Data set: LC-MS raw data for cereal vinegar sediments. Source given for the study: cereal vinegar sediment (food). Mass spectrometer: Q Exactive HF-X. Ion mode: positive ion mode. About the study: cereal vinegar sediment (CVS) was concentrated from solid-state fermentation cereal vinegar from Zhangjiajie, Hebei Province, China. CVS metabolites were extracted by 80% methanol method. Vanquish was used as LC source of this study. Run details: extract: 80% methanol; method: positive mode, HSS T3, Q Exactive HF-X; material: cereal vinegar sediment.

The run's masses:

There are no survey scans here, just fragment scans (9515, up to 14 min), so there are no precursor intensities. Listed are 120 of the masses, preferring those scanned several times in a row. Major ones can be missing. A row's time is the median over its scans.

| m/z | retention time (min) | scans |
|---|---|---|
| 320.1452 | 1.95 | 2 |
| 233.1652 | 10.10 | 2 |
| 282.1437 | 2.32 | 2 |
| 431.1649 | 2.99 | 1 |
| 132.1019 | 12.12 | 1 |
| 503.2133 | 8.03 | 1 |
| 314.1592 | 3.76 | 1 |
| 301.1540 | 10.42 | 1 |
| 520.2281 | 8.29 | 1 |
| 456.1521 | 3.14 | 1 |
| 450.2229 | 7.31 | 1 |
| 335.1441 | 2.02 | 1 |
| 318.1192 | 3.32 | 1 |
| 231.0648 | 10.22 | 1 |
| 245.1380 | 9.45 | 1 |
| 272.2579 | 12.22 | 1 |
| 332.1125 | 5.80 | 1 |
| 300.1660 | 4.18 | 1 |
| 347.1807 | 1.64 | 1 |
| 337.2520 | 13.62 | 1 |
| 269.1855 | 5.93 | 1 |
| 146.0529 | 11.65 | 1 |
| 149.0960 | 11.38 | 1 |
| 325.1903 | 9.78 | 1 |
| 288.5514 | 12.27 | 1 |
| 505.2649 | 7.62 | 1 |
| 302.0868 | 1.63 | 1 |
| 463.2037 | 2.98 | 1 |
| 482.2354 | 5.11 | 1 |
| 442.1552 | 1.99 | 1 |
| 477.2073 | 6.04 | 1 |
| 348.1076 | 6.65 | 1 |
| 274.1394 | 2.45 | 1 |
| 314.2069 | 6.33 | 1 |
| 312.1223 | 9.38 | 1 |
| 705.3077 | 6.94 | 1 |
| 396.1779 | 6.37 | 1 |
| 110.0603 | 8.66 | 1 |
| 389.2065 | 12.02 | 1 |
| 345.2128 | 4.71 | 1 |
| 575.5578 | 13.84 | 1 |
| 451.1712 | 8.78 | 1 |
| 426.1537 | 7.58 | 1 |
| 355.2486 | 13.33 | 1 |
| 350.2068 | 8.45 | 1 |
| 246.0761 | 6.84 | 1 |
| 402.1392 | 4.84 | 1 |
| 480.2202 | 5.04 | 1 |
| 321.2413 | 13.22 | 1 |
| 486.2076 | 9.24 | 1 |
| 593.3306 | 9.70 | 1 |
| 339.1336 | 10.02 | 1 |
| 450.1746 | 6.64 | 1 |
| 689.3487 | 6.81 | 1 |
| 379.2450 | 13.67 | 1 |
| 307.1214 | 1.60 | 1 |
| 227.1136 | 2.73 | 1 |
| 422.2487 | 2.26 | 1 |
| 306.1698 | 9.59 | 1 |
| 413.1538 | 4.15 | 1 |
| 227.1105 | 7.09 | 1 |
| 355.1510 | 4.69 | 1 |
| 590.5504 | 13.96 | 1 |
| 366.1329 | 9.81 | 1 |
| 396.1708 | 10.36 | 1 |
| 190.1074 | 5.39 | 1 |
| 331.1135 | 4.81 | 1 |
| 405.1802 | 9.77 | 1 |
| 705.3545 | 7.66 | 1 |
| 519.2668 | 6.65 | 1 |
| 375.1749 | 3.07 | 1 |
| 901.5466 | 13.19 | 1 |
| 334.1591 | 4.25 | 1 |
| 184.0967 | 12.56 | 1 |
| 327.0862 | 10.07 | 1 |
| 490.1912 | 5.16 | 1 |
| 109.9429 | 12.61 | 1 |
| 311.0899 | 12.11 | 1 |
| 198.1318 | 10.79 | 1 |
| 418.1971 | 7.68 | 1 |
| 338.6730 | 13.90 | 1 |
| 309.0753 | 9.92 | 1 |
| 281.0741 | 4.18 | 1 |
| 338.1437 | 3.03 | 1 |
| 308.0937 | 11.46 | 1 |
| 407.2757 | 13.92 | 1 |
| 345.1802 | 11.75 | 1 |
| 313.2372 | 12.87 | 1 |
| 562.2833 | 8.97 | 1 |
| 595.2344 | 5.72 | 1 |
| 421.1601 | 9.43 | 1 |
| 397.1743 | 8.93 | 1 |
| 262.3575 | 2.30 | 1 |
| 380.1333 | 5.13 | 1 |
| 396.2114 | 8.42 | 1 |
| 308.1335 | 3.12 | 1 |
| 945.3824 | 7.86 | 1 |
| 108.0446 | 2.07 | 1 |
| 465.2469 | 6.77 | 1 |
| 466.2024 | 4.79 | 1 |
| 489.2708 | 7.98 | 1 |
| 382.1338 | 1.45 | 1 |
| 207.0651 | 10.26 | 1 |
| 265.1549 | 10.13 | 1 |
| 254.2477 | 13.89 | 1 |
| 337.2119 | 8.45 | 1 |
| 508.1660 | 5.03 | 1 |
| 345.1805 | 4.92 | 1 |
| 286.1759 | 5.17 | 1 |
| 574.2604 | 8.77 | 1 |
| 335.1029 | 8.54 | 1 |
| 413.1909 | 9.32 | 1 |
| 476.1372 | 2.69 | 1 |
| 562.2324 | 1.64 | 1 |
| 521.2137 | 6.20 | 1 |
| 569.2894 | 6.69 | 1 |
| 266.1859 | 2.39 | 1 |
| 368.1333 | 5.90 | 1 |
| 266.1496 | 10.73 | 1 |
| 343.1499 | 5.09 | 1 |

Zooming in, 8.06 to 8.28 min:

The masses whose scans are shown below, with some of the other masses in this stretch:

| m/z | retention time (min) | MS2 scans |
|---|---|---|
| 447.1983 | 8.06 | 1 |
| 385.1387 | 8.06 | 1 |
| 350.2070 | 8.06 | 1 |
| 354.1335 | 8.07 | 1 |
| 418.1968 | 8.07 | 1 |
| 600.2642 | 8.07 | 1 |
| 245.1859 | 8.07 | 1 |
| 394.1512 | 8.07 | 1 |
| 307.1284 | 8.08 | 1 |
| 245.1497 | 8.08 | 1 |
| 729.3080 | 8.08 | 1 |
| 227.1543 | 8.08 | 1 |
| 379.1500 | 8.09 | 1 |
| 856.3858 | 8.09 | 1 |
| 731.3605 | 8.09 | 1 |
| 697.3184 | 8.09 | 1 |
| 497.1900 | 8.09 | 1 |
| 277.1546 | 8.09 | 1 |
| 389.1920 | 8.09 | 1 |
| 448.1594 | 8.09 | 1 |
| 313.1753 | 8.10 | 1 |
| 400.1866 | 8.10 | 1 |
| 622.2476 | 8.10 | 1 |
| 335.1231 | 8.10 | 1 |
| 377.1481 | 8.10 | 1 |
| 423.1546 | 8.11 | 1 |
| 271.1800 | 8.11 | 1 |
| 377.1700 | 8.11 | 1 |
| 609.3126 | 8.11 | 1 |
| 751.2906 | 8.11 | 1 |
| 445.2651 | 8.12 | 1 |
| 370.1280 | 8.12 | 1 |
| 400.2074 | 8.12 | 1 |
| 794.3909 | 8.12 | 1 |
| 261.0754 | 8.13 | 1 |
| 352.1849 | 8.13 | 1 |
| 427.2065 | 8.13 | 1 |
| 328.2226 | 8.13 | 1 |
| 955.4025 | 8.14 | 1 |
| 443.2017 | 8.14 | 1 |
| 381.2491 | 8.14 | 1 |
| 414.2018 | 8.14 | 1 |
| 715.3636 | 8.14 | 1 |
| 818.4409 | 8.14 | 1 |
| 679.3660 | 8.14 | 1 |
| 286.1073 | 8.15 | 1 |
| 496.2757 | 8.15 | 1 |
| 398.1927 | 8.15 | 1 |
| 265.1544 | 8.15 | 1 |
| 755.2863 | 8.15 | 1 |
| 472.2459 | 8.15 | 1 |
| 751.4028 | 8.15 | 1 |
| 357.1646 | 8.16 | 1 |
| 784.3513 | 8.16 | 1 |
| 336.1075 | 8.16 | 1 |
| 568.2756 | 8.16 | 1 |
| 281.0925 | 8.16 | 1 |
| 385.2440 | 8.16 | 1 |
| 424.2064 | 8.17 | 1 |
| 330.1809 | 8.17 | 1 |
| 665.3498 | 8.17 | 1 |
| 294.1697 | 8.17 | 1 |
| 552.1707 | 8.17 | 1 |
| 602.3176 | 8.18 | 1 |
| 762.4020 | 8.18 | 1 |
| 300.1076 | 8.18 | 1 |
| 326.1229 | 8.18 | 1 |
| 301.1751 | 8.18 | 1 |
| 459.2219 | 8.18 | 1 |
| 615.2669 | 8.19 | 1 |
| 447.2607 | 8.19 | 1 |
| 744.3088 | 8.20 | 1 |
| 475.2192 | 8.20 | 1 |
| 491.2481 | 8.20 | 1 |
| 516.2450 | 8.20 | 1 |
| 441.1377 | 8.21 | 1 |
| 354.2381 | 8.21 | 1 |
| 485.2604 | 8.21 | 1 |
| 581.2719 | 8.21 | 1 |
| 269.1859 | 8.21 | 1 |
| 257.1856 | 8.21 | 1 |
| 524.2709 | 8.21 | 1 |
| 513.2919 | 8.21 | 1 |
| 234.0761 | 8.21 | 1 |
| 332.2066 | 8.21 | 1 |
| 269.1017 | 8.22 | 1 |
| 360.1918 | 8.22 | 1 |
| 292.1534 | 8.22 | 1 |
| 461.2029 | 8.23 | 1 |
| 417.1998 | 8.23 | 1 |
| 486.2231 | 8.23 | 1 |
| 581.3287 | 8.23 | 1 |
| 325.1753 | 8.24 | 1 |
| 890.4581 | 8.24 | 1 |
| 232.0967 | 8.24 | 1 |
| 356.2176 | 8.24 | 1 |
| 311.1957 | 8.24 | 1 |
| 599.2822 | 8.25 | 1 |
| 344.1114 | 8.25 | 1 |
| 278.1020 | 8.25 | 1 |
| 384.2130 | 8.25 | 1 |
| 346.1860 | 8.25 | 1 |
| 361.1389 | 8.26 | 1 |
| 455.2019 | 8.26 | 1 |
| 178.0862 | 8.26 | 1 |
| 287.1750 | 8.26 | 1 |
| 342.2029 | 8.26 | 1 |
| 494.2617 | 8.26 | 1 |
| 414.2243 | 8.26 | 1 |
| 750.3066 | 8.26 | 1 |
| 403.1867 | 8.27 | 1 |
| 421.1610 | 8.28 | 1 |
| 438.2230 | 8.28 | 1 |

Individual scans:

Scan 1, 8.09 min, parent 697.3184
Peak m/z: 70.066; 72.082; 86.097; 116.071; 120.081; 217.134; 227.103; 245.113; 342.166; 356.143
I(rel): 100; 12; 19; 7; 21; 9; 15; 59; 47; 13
Tentative composition C34H45N6O10+.
Peaks: 356.143: C10H22N5O9+ | 245.113: C8H15N5O4+• | 227.103: C10H15N2O4+ | 217.134: C13H17N2O+ | 120.081: C8H10N+ | 116.071: C5H10NO2+ | 86.097: C5H12N+ | 72.082: C4H10N+ | 70.066: C4H8N+

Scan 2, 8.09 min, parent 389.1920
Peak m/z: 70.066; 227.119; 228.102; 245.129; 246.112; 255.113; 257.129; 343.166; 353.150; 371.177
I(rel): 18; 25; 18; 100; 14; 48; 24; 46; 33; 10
By mass alone: 70.066 C4H8N+. Possible markers: 70.066 (proline immonium). No confident formula. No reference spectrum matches.

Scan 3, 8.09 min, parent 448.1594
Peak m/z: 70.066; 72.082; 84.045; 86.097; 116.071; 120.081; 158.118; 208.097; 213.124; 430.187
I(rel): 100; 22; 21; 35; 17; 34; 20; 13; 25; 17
By mass alone: 158.118 C8H16NO2+, 120.081 C8H10N+, 116.071 C5H10NO2+, 86.097 C5H12N+, 84.045 C4H6NO+, 72.082 C4H10N+, 70.066 C4H8N+. Possible markers: 120.081 (phenylalanine immonium), 86.097 (leucine or isoleucine immonium), 84.045 (glutamate or glutamine fragment). No confident formula. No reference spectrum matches.

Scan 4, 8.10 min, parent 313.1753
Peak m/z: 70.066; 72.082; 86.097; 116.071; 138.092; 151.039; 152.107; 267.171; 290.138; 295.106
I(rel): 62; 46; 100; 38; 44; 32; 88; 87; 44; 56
C15H25N2O5+; most likely C15H24N2O5 as [M+H]+. No structure assigned.
Peaks: 267.171: C14H23N2O3+ (CH2O2 lost) | 152.107: C9H14NO+ | 151.039: C8H7O3+ | 138.092: C8H12NO+ | 116.071: C5H10NO2+ | 86.097: C5H12N+ | 72.082: C4H10N+ | 70.066: C4H8N+

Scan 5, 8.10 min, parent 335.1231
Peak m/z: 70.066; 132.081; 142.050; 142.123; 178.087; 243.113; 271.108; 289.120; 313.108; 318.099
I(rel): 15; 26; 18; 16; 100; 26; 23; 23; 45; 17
C16H19N2O6+; most likely C16H18N2O6 as [M+H]+. No structure assigned.
Peaks: 318.099: C16H16NO6+ (NH3 lost) | 289.120: C15H17N2O4+ (CH2O2 lost) | 271.108: C15H15N2O3+ (CH2O2 + H2O lost) | 243.113: C14H15N2O2+ (C2H4O4 lost) | 178.087: C10H12NO2+ | 142.050: C6H8NO3+ | 132.081: C9H10N+ | 70.066: C4H8N+
Ranked candidates for C16H18N2O6 [M+H]+: O=C(CCNC(Cc1ccccc1)C(=O)O)ON1C(=O)CCC1=O (in silico): 16% | none of these: 84%

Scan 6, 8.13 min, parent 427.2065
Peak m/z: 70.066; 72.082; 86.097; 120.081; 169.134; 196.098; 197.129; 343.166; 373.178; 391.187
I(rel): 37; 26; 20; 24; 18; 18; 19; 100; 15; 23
C20H31N2O8+; most likely C20H30N2O8 as [M+H]+. No structure assigned.
Peaks: 391.187: C20H27N2O6+ (2 H2O lost) | 373.178: C20H25N2O5+ (3 H2O lost) | 343.166: C19H23N2O4+ | 197.129: C10H17N2O2+ | 196.098: C10H14NO3+ | 169.134: C9H17N2O+ | 120.081: C8H10N+ | 86.097: C5H12N+ | 72.082: C4H10N+ | 70.066: C4H8N+

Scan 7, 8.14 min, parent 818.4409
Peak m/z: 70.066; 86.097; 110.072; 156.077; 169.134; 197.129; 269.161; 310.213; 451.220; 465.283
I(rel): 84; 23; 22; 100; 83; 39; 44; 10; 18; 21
By mass alone: 169.134 C9H17N2O+, 156.077 C6H10N3O2+, 110.072 C5H8N3+, 86.097 C5H12N+, 70.066 C4H8N+. Possible markers: 110.072 (histidine immonium), 86.097 (leucine or isoleucine immonium), 70.066 (proline immonium). No confident formula. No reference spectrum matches.

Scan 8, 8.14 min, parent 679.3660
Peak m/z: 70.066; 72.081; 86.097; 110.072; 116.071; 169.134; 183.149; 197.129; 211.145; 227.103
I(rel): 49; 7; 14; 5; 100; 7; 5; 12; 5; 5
Tentative composition C32H51N6O10+.
Peaks: 227.103: C10H15N2O4+ | 211.145: C11H19N2O2+ | 197.129: C10H17N2O2+ | 183.149: C10H19N2O+ | 169.134: C9H17N2O+ | 116.071: C5H10NO2+ | 110.072: C5H8N3+ | 86.097: C5H12N+ | 72.081: C4H10N+ | 70.066: C4H8N+

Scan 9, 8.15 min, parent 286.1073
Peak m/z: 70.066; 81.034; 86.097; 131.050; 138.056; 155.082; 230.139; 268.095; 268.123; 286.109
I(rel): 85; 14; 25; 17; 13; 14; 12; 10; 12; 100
The ion is C16H16NO4+.
Peaks: 286.109: C16H16NO4+ precursor | 138.056: C7H8NO2+ | 131.050: C9H7O+ | 81.034: C5H5O+ | 70.066: C4H8N+

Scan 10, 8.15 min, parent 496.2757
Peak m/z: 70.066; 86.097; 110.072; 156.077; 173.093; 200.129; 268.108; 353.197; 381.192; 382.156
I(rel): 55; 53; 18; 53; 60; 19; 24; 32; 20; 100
Tentative composition C23H38N5O7+. This ion alone may not settle the call.
Peaks: 381.192: C20H29O7+ | 353.197: C19H29O6+ | 200.129: C10H18NO3+ | 173.093: C7H13N2O3+ | 156.077: C6H10N3O2+ | 110.072: C5H8N3+ | 86.097: C5H12N+ | 70.066: C4H8N+

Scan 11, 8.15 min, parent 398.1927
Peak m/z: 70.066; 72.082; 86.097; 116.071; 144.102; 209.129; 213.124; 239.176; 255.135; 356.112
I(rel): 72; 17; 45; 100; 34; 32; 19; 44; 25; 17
C18H28N3O7+; most likely C18H27N3O7 as [M+H]+. No structure assigned.
Peaks: 255.135: C12H19N2O4+ | 239.176: C13H23N2O2+ | 213.124: C10H17N2O3+ | 209.129: C11H17N2O2+ | 144.102: C7H14NO2+ | 116.071: C5H10NO2+ | 86.097: C5H12N+ | 72.082: C4H10N+ | 70.066: C4H8N+

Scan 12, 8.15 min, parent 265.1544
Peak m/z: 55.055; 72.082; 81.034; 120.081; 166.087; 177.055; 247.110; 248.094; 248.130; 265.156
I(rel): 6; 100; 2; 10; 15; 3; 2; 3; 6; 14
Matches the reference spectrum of Valylphenylalanine. Formula C14H20N2O3, ion [M+H]+, structure CC(C)C(N)C(=O)NC(Cc1ccccc1)C(=O)O. (Organic acids and derivatives / Carboxylic acids and derivatives).
Peaks: 265.156: C14H21N2O3+ precursor | 166.087: C9H12NO2+ from *NC(Cc1ccccc1)C(=O)O | 120.081: C8H10N+ phenylalanine immonium | 72.082: C4H10N+ valine immonium | 55.055: C4H7+

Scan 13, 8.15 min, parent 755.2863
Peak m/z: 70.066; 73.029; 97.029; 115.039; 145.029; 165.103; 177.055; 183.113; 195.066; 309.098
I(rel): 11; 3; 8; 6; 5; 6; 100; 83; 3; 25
Formula candidates: C34H47N2O17+ 0.60. Assuming C34H47N2O17+: assigned ions: 309.098 C15H17O7+, 183.113 C9H15N2O2+, 177.055 C10H9O3+, 165.103 C9H13N2O+, 145.029 C9H5O2+, 115.039 C5H7O3+, 97.029 C5H5O2+, 70.066 C4H8N+. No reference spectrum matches.

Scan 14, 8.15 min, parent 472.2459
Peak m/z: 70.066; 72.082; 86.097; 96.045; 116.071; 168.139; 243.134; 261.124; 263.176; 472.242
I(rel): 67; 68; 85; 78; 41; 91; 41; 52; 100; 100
Tentative composition C21H35N4O8+. The selected precursor is its M+1 isotope peak.

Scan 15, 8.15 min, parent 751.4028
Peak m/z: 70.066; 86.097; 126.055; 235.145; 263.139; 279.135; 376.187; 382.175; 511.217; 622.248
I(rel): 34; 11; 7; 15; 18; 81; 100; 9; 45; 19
C39H55N6O9+; most likely C39H54N6O9 as [M+H]+. No structure assigned.
Peaks: 511.217: C21H31N6O9+ | 376.187: C19H26N3O5+ | 279.135: C14H19N2O4+ | 235.145: C13H19N2O2+ | 126.055: C6H8NO2+ | 86.097: C5H12N+ | 70.066: C4H8N+
Ranked candidates for C39H54N6O9 [M+H]+: CCC(C)C(NC(=O)C(NC(=O)C(N)Cc1ccc(O)cc1)C(C)C)C(=O)N1CCCC1C(=O)N1CCCC1C(=O)NC(Cc1ccc(O)cc1)C(=O)O (in silico): 7% | CC(C)CC(NC(=O)C(NC(=O)C(N)Cc1ccc(O)cc1)C(C)C)C(=O)N1CCCC1C(=O)N1CCCC1C(=O)NC(Cc1ccc(O)cc1)C(=O)O (in silico): 6% | none of these: 87%

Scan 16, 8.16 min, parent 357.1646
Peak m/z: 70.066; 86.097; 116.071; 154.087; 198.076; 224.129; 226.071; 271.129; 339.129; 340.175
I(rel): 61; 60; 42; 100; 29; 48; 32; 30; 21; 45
Tentative composition C16H25N2O7+. This scan alone may not settle the call.
Peaks: 271.129: C12H19N2O5+ (C4H6O2 lost) | 226.071: C10H12NO5+ | 224.129: C12H18NO3+ | 154.087: C8H12NO2+ | 116.071: C5H10NO2+ | 86.097: C5H12N+ | 70.066: C4H8N+

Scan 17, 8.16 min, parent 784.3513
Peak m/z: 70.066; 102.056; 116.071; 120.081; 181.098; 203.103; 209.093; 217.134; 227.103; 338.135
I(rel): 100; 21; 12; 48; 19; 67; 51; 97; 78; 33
By mass alone: 120.081 C8H10N+, 116.071 C5H10NO2+, 102.056 C4H8NO2+, 70.066 C4H8N+. Possible markers: 120.081 (phenylalanine immonium), 70.066 (proline immonium). No confident formula. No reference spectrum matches.

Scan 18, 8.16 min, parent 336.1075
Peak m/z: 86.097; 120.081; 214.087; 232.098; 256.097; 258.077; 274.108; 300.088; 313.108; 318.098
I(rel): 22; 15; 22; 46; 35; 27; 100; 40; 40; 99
C16H18NO7+; most likely C16H17NO7 as [M+H]+. No structure assigned.
Peaks: 318.098: C16H16NO6+ (H2O lost) | 300.088: C16H14NO5+ (2 H2O lost) | 274.108: C15H16NO4+ (CH2O3 lost) | 258.077: C14H12NO4+ (C2H6O3 lost) | 256.097: C15H14NO3+ (CH4O4 lost) | 232.098: C13H14NO3+ | 214.087: C13H12NO2+ | 120.081: C8H10N+ | 86.097: C5H12N+

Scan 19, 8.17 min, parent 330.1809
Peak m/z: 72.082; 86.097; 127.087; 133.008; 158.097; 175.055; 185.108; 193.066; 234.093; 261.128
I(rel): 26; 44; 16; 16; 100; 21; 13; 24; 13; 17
C18H24N3O3+; most likely C18H23N3O3 as [M+H]+. No structure assigned.
Peaks: 261.128: C17H15N3+• | 234.093: C16H12NO+ | 185.108: C12H13N2+ | 158.097: C11H12N+ | 127.087: C6H11N2O+ | 86.097: C5H12N+ | 72.082: C4H10N+

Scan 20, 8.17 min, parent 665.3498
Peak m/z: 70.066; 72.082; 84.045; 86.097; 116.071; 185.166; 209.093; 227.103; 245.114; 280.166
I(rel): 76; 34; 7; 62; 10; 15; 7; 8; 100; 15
C31H49N6O10+; most likely C31H48N6O10 as [M+H]+. No structure assigned.
Peaks: 280.166: C14H22N3O3+ | 245.114: C10H17N2O5+ | 227.103: C10H15N2O4+ | 209.093: C10H13N2O3+ | 185.166: C10H21N2O+ | 116.071: C5H10NO2+ | 86.097: C5H12N+ | 84.045: C4H6NO+ | 72.082: C4H10N+ | 70.066: C4H8N+

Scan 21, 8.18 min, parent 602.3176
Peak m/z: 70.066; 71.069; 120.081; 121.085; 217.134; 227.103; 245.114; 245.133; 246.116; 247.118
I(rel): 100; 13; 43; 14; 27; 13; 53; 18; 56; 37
C30H44N5O8+; most likely C30H43N5O8 as [M+H]+. No structure assigned.
Peaks: 247.118: C11H19O6+ | 246.116: C17H14N2+• | 245.133: C19H17+ | 245.114: C10H17N2O5+ | 227.103: C8H13N5O3+• | 217.134: C13H17N2O+ | 120.081: C8H10N+ | 70.066: C4H8N+

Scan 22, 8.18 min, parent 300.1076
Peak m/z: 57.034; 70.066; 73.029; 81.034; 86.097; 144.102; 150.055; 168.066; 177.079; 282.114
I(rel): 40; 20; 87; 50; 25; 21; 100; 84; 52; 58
C13H18NO7+; most likely C13H17NO7 as [M+H]+. No structure assigned.
Peaks: 177.079: C10H11NO2+• | 168.066: C8H10NO3+ | 150.055: C8H8NO2+ | 144.102: C7H14NO2+ | 86.097: C5H12N+ | 81.034: C5H5O+ | 73.029: C3H5O2+ | 70.066: C4H8N+ | 57.034: C3H5O+

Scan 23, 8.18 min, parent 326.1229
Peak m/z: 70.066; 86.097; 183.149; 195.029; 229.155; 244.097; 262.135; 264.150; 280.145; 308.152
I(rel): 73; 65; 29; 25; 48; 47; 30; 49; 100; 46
Reads as calcium adduct ion (CaC10H23N4O4Na+).

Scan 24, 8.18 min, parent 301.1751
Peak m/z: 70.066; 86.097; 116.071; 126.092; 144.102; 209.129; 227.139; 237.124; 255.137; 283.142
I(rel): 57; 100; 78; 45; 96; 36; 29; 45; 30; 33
C14H25N2O5+; most likely C14H24N2O5 as [M+H]+. No structure assigned.
Peaks: 283.142: C14H21NO5+• | 237.124: C12H17N2O3+ | 227.139: C11H19N2O3+ (C3H6O2 lost) | 209.129: C11H17N2O2+ (C3H8O3 lost) | 144.102: C7H14NO2+ | 126.092: C7H12NO+ | 116.071: C5H10NO2+ | 86.097: C5H12N+ | 70.066: C4H8N+

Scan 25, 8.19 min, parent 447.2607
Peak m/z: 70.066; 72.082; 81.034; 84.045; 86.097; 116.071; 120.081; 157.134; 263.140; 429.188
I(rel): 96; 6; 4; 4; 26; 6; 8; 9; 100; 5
C23H35N4O5+; most likely C23H34N4O5 as [M+H]+. No structure assigned.
Peaks: 263.140: C14H19N2O3+ | 157.134: C8H17N2O+ | 120.081: C8H10N+ | 116.071: C5H10NO2+ | 86.097: C5H12N+ | 84.045: C4H6NO+ | 81.034: C5H5O+ | 72.082: C4H10N+ | 70.066: C4H8N+

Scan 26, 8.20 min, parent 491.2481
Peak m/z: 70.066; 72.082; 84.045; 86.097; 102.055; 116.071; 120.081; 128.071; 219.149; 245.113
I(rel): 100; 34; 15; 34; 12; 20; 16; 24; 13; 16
By mass alone: 128.071 C6H10NO2+, 120.081 C8H10N+, 116.071 C5H10NO2+, 102.055 C4H8NO2+, 86.097 C5H12N+, 84.045 C4H6NO+, 72.082 C4H10N+, 70.066 C4H8N+. Possible markers: 120.081 (phenylalanine immonium), 86.097 (leucine or isoleucine immonium), 84.045 (glutamate or glutamine fragment). No confident formula. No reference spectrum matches.

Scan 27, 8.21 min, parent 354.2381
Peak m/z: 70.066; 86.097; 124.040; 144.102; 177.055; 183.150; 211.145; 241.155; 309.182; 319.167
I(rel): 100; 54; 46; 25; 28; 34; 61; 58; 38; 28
C18H32N3O4+; most likely C18H31N3O4 as [M+H]+. No structure assigned.
Peaks: 309.182: C16H25N2O4+ (C2H7N lost) | 241.155: C12H21N2O3+ | 211.145: C11H19N2O2+ | 183.150: C10H19N2O+ | 177.055: C10H9O3+ | 144.102: C7H14NO2+ | 124.040: C6H6NO2+ | 86.097: C5H12N+ | 70.066: C4H8N+

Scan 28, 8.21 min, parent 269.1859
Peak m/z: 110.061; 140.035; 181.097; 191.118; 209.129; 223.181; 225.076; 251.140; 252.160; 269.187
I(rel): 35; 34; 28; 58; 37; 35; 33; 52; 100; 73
The ion is C14H25N2O3+.
Peaks: 269.187: C14H25N2O3+ precursor | 252.160: C14H22NO3+ (NH3 lost) | 223.181: C13H23N2O+ (CH2O2 lost) | 209.129: C11H17N2O2+ (C3H8O lost) | 191.118: C11H15N2O+ | 181.097: C9H13N2O2+ (C5H12O lost) | 140.035: C6H6NO3+ | 110.061: C6H8NO+

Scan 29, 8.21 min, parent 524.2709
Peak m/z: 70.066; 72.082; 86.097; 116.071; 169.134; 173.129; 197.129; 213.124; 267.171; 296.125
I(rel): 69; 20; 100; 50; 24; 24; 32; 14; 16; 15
By mass alone: 173.129 C8H17N2O2+, 169.134 C9H17N2O+, 116.071 C5H10NO2+, 86.097 C5H12N+, 72.082 C4H10N+, 70.066 C4H8N+. Possible markers: 86.097 (leucine or isoleucine immonium), 70.066 (proline immonium). Formula candidates: C24H38N5O8+ 0.11. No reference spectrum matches.

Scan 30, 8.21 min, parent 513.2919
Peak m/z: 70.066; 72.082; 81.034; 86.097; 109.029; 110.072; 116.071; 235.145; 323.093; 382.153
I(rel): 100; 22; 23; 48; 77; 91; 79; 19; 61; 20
By mass alone: 116.071 C5H10NO2+, 110.072 C5H8N3+, 109.029 C6H5O2+, 86.097 C5H12N+, 81.034 C5H5O+, 72.082 C4H10N+, 70.066 C4H8N+. Possible markers: 110.072 (histidine immonium), 86.097 (leucine or isoleucine immonium), 70.066 (proline immonium). No confident formula. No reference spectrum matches.

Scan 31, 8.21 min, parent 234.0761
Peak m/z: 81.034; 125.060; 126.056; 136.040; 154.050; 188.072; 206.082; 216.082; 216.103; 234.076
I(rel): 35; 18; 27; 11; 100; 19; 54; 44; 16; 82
C12H12NO4+; most likely C12H11NO4 as [M+H]+. No structure assigned.
Peaks: 234.076: C12H12NO4+ precursor | 206.082: C11H12NO3+ (CO lost) | 188.072: C11H10NO2+ (CH2O2 lost) | 154.050: C7H8NO3+ (C5H4O lost) | 136.040: C7H6NO2+ (C5H6O2 lost) | 126.056: C6H8NO2+ | 125.060: C7H9O2+ | 81.034: C5H5O+

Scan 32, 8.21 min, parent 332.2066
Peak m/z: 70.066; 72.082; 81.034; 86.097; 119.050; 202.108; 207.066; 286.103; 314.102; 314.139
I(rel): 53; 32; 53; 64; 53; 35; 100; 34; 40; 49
By mass alone: 86.097 C5H12N+, 81.034 C5H5O+, 72.082 C4H10N+, 70.066 C4H8N+. Possible markers: 86.097 (leucine or isoleucine immonium), 70.066 (proline immonium). No confident formula. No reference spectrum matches.

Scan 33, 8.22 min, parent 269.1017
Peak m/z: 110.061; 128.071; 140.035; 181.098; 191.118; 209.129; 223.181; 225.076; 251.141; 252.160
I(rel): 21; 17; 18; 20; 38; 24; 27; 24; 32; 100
By mass alone: 128.071 C6H10NO2+, 110.061 C6H8NO+. No confident formula. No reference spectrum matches.

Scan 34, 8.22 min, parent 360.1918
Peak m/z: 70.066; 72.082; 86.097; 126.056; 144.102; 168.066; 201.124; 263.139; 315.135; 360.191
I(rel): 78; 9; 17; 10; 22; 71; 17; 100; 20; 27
The ion is C19H26N3O4+. Class: Polypeptides.
Peaks: 360.191: C19H26N3O4+ precursor | 315.135: C17H19N2O4+ (C2H7N lost) | 263.139: C14H19N2O3+ (C5H7NO lost) | 201.124: C9H17N2O3+ | 168.066: C8H10NO3+ | 144.102: C7H14NO2+ | 126.056: C6H8NO2+ | 86.097: C5H12N+ | 72.082: C4H10N+ | 70.066: C4H8N+

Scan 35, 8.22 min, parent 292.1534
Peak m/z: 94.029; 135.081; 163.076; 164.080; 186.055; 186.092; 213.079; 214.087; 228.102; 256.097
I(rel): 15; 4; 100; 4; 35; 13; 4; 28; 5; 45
Tentative composition C16H22NO4+.
Peaks: 228.102: C14H14NO2+ | 214.087: C13H12NO2+ | 186.092: C12H12NO+ | 163.076: C10H11O2+ | 135.081: C9H11O+ | 94.029: C5H4NO+

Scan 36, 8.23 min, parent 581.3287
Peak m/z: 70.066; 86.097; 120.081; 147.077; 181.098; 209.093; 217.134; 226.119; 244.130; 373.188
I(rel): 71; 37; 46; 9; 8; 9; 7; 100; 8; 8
By mass alone: 147.077 C5H11N2O3+, 120.081 C8H10N+, 86.097 C5H12N+, 70.066 C4H8N+. Possible markers: 120.081 (phenylalanine immonium), 86.097 (leucine or isoleucine immonium), 70.066 (proline immonium). Formula candidates: C27H45N6O8+ 0.30. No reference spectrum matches.

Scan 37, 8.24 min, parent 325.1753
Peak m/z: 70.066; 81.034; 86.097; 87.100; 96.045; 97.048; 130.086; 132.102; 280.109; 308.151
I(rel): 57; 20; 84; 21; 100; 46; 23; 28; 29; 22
C16H25N2O5+; most likely C16H24N2O5 as [M+H]+. No structure assigned.
Peaks: 308.151: C16H22NO5+ (NH3 lost) | 132.102: C6H14NO2+ | 130.086: C6H12NO2+ | 96.045: C5H6NO+ | 86.097: C5H12N+ | 81.034: C5H5O+ | 70.066: C4H8N+

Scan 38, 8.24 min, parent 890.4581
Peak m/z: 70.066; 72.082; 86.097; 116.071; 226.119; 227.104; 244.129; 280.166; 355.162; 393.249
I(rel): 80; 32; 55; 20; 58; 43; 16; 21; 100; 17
By mass alone: 116.071 C5H10NO2+, 86.097 C5H12N+, 72.082 C4H10N+, 70.066 C4H8N+. Possible markers: 86.097 (leucine or isoleucine immonium), 70.066 (proline immonium). No confident formula. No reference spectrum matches.

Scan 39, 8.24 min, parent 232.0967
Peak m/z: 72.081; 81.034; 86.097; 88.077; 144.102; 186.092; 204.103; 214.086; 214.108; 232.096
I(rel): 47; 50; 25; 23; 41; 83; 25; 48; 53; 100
The ion is C13H14NO3+.

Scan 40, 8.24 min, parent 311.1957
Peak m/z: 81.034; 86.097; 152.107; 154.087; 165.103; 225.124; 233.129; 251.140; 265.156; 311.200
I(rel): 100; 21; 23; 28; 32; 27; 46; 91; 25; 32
Tentative composition C16H27N2O4+. This spectrum alone may not be enough to confirm it.
Peaks: 311.200: C16H27N2O4+ precursor | 265.156: C14H21N2O3+ (C2H6O lost) | 251.140: C13H19N2O3+ (C3H8O lost) | 233.129: C13H17N2O2+ | 225.124: C11H17N2O3+ (C5H10O lost) | 165.103: C9H13N2O+ | 154.087: C8H12NO2+ | 152.107: C9H14NO+ | 86.097: C5H12N+ | 81.034: C5H5O+

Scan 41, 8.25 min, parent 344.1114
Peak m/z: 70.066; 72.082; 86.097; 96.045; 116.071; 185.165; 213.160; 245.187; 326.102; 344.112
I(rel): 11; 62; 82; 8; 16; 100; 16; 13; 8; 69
By mass alone: 116.071 C5H10NO2+, 96.045 C5H6NO+, 86.097 C5H12N+, 72.082 C4H10N+, 70.066 C4H8N+. Possible markers: 86.097 (leucine or isoleucine immonium). No confident formula. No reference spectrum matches.

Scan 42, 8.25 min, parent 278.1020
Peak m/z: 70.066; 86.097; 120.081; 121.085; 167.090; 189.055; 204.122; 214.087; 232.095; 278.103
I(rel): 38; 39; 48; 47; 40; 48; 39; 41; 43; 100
The ion is C14H16NO5+.
Peaks: 278.103: C14H16NO5+ precursor | 214.087: C13H12NO2+ (CH2O2 + H2O lost) | 189.055: C11H9O3+ (C3H7NO2 lost) | 120.081: C8H10N+ | 70.066: C4H8N+

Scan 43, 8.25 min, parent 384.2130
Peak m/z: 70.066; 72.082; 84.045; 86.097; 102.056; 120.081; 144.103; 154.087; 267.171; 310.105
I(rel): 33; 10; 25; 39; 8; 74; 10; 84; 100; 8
Tentative composition C18H30N3O6+.
Peaks: 267.171: C14H23N2O3+ | 154.087: C8H12NO2+ | 144.103: C7H14NO2+ | 120.081: C8H10N+ | 102.056: C4H8NO2+ | 86.097: C5H12N+ | 84.045: C4H6NO+ | 72.082: C4H10N+ | 70.066: C4H8N+

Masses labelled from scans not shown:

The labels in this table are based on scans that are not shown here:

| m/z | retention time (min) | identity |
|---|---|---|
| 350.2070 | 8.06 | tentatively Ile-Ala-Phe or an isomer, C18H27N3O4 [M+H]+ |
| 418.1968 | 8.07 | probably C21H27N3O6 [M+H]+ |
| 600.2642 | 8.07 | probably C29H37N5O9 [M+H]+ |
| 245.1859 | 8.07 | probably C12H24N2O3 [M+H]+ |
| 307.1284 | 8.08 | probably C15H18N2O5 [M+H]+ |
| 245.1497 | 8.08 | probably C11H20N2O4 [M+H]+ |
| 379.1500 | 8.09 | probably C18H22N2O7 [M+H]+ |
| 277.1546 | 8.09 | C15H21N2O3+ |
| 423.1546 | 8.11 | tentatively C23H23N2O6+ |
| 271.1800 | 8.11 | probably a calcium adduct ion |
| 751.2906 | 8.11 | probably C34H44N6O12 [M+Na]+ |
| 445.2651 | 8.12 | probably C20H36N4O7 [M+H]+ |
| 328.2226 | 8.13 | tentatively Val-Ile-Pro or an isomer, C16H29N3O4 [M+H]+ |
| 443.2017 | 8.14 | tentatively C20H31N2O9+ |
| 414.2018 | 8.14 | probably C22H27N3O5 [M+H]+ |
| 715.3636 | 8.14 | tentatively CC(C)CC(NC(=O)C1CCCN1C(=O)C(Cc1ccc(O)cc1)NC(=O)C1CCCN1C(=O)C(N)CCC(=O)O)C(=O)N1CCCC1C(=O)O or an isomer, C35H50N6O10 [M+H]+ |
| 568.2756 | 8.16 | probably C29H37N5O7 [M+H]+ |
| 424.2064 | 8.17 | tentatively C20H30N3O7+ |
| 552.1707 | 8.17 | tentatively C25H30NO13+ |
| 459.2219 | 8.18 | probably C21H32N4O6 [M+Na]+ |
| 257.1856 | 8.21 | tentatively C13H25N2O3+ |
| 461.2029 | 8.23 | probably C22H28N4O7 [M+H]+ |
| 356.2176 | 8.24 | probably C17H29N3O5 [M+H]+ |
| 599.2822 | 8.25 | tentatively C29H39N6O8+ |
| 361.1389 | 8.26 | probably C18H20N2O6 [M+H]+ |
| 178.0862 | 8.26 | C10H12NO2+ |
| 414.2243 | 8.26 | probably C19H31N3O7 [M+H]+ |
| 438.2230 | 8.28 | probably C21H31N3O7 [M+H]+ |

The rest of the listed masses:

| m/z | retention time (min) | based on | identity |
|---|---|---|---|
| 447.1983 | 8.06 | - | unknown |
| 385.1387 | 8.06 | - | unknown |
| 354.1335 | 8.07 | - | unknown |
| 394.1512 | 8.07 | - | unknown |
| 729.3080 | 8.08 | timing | probably [M+H]+ of the molecule that gives 751.2906 (C34H44N6O12) |
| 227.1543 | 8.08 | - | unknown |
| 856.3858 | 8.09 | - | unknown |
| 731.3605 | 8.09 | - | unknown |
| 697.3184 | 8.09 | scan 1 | tentatively C34H45N6O10+ |
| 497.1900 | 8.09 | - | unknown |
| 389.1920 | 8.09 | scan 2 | unknown |
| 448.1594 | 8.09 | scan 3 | unknown |
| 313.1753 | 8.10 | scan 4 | probably C15H24N2O5 [M+H]+ |
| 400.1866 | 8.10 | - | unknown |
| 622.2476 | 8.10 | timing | probably [M+Na]+ of the molecule that gives 600.2642 (C29H37N5O9) |
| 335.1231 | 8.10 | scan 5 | probably C16H18N2O6 [M+H]+ |
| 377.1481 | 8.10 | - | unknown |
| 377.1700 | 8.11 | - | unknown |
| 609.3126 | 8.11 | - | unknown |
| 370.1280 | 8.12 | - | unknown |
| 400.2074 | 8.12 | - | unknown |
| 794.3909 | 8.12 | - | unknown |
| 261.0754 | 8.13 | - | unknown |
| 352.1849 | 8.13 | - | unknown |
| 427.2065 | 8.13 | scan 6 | probably C20H30N2O8 [M+H]+ |
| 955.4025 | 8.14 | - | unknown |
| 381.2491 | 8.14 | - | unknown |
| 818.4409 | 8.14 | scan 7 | unknown |
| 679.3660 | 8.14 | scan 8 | tentatively C32H51N6O10+ |
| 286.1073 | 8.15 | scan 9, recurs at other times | C16H16NO4+ (perhaps background, or a peak's tail) |
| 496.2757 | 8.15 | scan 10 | tentatively C23H38N5O7+ |
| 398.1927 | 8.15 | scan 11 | probably C18H27N3O7 [M+H]+ |
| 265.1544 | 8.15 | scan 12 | putatively Valylphenylalanine, C14H20N2O3 [M+H]+ |
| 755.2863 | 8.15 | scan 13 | unknown |
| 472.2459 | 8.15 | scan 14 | perhaps an isotope peak of C21H35N4O8+ |
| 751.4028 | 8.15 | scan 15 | probably C39H54N6O9 [M+H]+ |
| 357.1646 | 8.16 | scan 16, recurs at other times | tentatively C16H25N2O7+ (perhaps background, or a peak's tail) |
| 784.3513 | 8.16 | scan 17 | unknown |
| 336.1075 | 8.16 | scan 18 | probably C16H17NO7 [M+H]+ |
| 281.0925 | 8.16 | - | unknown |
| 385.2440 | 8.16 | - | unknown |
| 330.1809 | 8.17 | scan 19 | probably C18H23N3O3 [M+H]+ |
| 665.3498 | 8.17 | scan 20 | probably C31H48N6O10 [M+H]+ |
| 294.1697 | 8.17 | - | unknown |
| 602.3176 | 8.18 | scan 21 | probably C30H43N5O8 [M+H]+ |
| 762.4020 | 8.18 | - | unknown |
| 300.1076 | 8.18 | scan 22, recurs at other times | probably C13H17NO7 [M+H]+ (perhaps background, or a peak's tail) |
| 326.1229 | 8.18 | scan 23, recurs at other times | probably a calcium adduct ion (perhaps background, or a peak's tail) |
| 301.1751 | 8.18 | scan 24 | probably C14H24N2O5 [M+H]+ |
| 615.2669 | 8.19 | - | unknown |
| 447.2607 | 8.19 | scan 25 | probably C23H34N4O5 [M+H]+ |
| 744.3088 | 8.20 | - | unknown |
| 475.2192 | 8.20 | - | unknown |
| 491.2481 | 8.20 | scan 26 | unknown |
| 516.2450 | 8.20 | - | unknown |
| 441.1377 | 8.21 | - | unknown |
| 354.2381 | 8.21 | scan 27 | probably C18H31N3O4 [M+H]+ |
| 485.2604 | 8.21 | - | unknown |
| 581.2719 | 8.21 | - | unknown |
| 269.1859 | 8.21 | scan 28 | C14H25N2O3+ |
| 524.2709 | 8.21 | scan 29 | unknown |
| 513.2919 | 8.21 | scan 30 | unknown |
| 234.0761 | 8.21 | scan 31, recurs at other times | probably C12H11NO4 [M+H]+ (perhaps background, or a peak's tail) |
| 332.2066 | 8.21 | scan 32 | unknown |
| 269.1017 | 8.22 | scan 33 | unknown |
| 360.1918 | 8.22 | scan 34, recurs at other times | C19H26N3O4+ (perhaps background, or a peak's tail) |
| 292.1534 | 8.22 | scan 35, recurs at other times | tentatively C16H22NO4+ (perhaps background, or a peak's tail) |
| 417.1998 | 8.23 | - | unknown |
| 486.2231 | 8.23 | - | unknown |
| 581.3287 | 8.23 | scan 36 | unknown |
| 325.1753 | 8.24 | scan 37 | probably C16H24N2O5 [M+H]+ |
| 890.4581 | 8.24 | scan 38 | unknown |
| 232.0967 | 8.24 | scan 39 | probably C13H14NO3+ |
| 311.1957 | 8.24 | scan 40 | tentatively C16H27N2O4+ |
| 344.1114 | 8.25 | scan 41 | unknown |
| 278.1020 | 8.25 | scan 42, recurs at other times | C14H16NO5+ (perhaps background, or a peak's tail) |
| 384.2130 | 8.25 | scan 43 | tentatively C18H30N3O6+ |
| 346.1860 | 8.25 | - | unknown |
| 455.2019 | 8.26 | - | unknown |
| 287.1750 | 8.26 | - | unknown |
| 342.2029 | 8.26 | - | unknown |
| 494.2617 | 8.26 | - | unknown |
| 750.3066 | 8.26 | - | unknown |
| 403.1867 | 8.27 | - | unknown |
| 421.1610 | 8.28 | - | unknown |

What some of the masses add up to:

- At 8.07 min, 2 masses probably come from one molecule, C29H37N5O9: 600.2642 [M+H]+ and 622.2476 [M+Na]+.
- At 8.11 min, 2 masses probably come from one molecule, C34H44N6O12: 751.2906 [M+Na]+ and 729.3080 [M+H]+.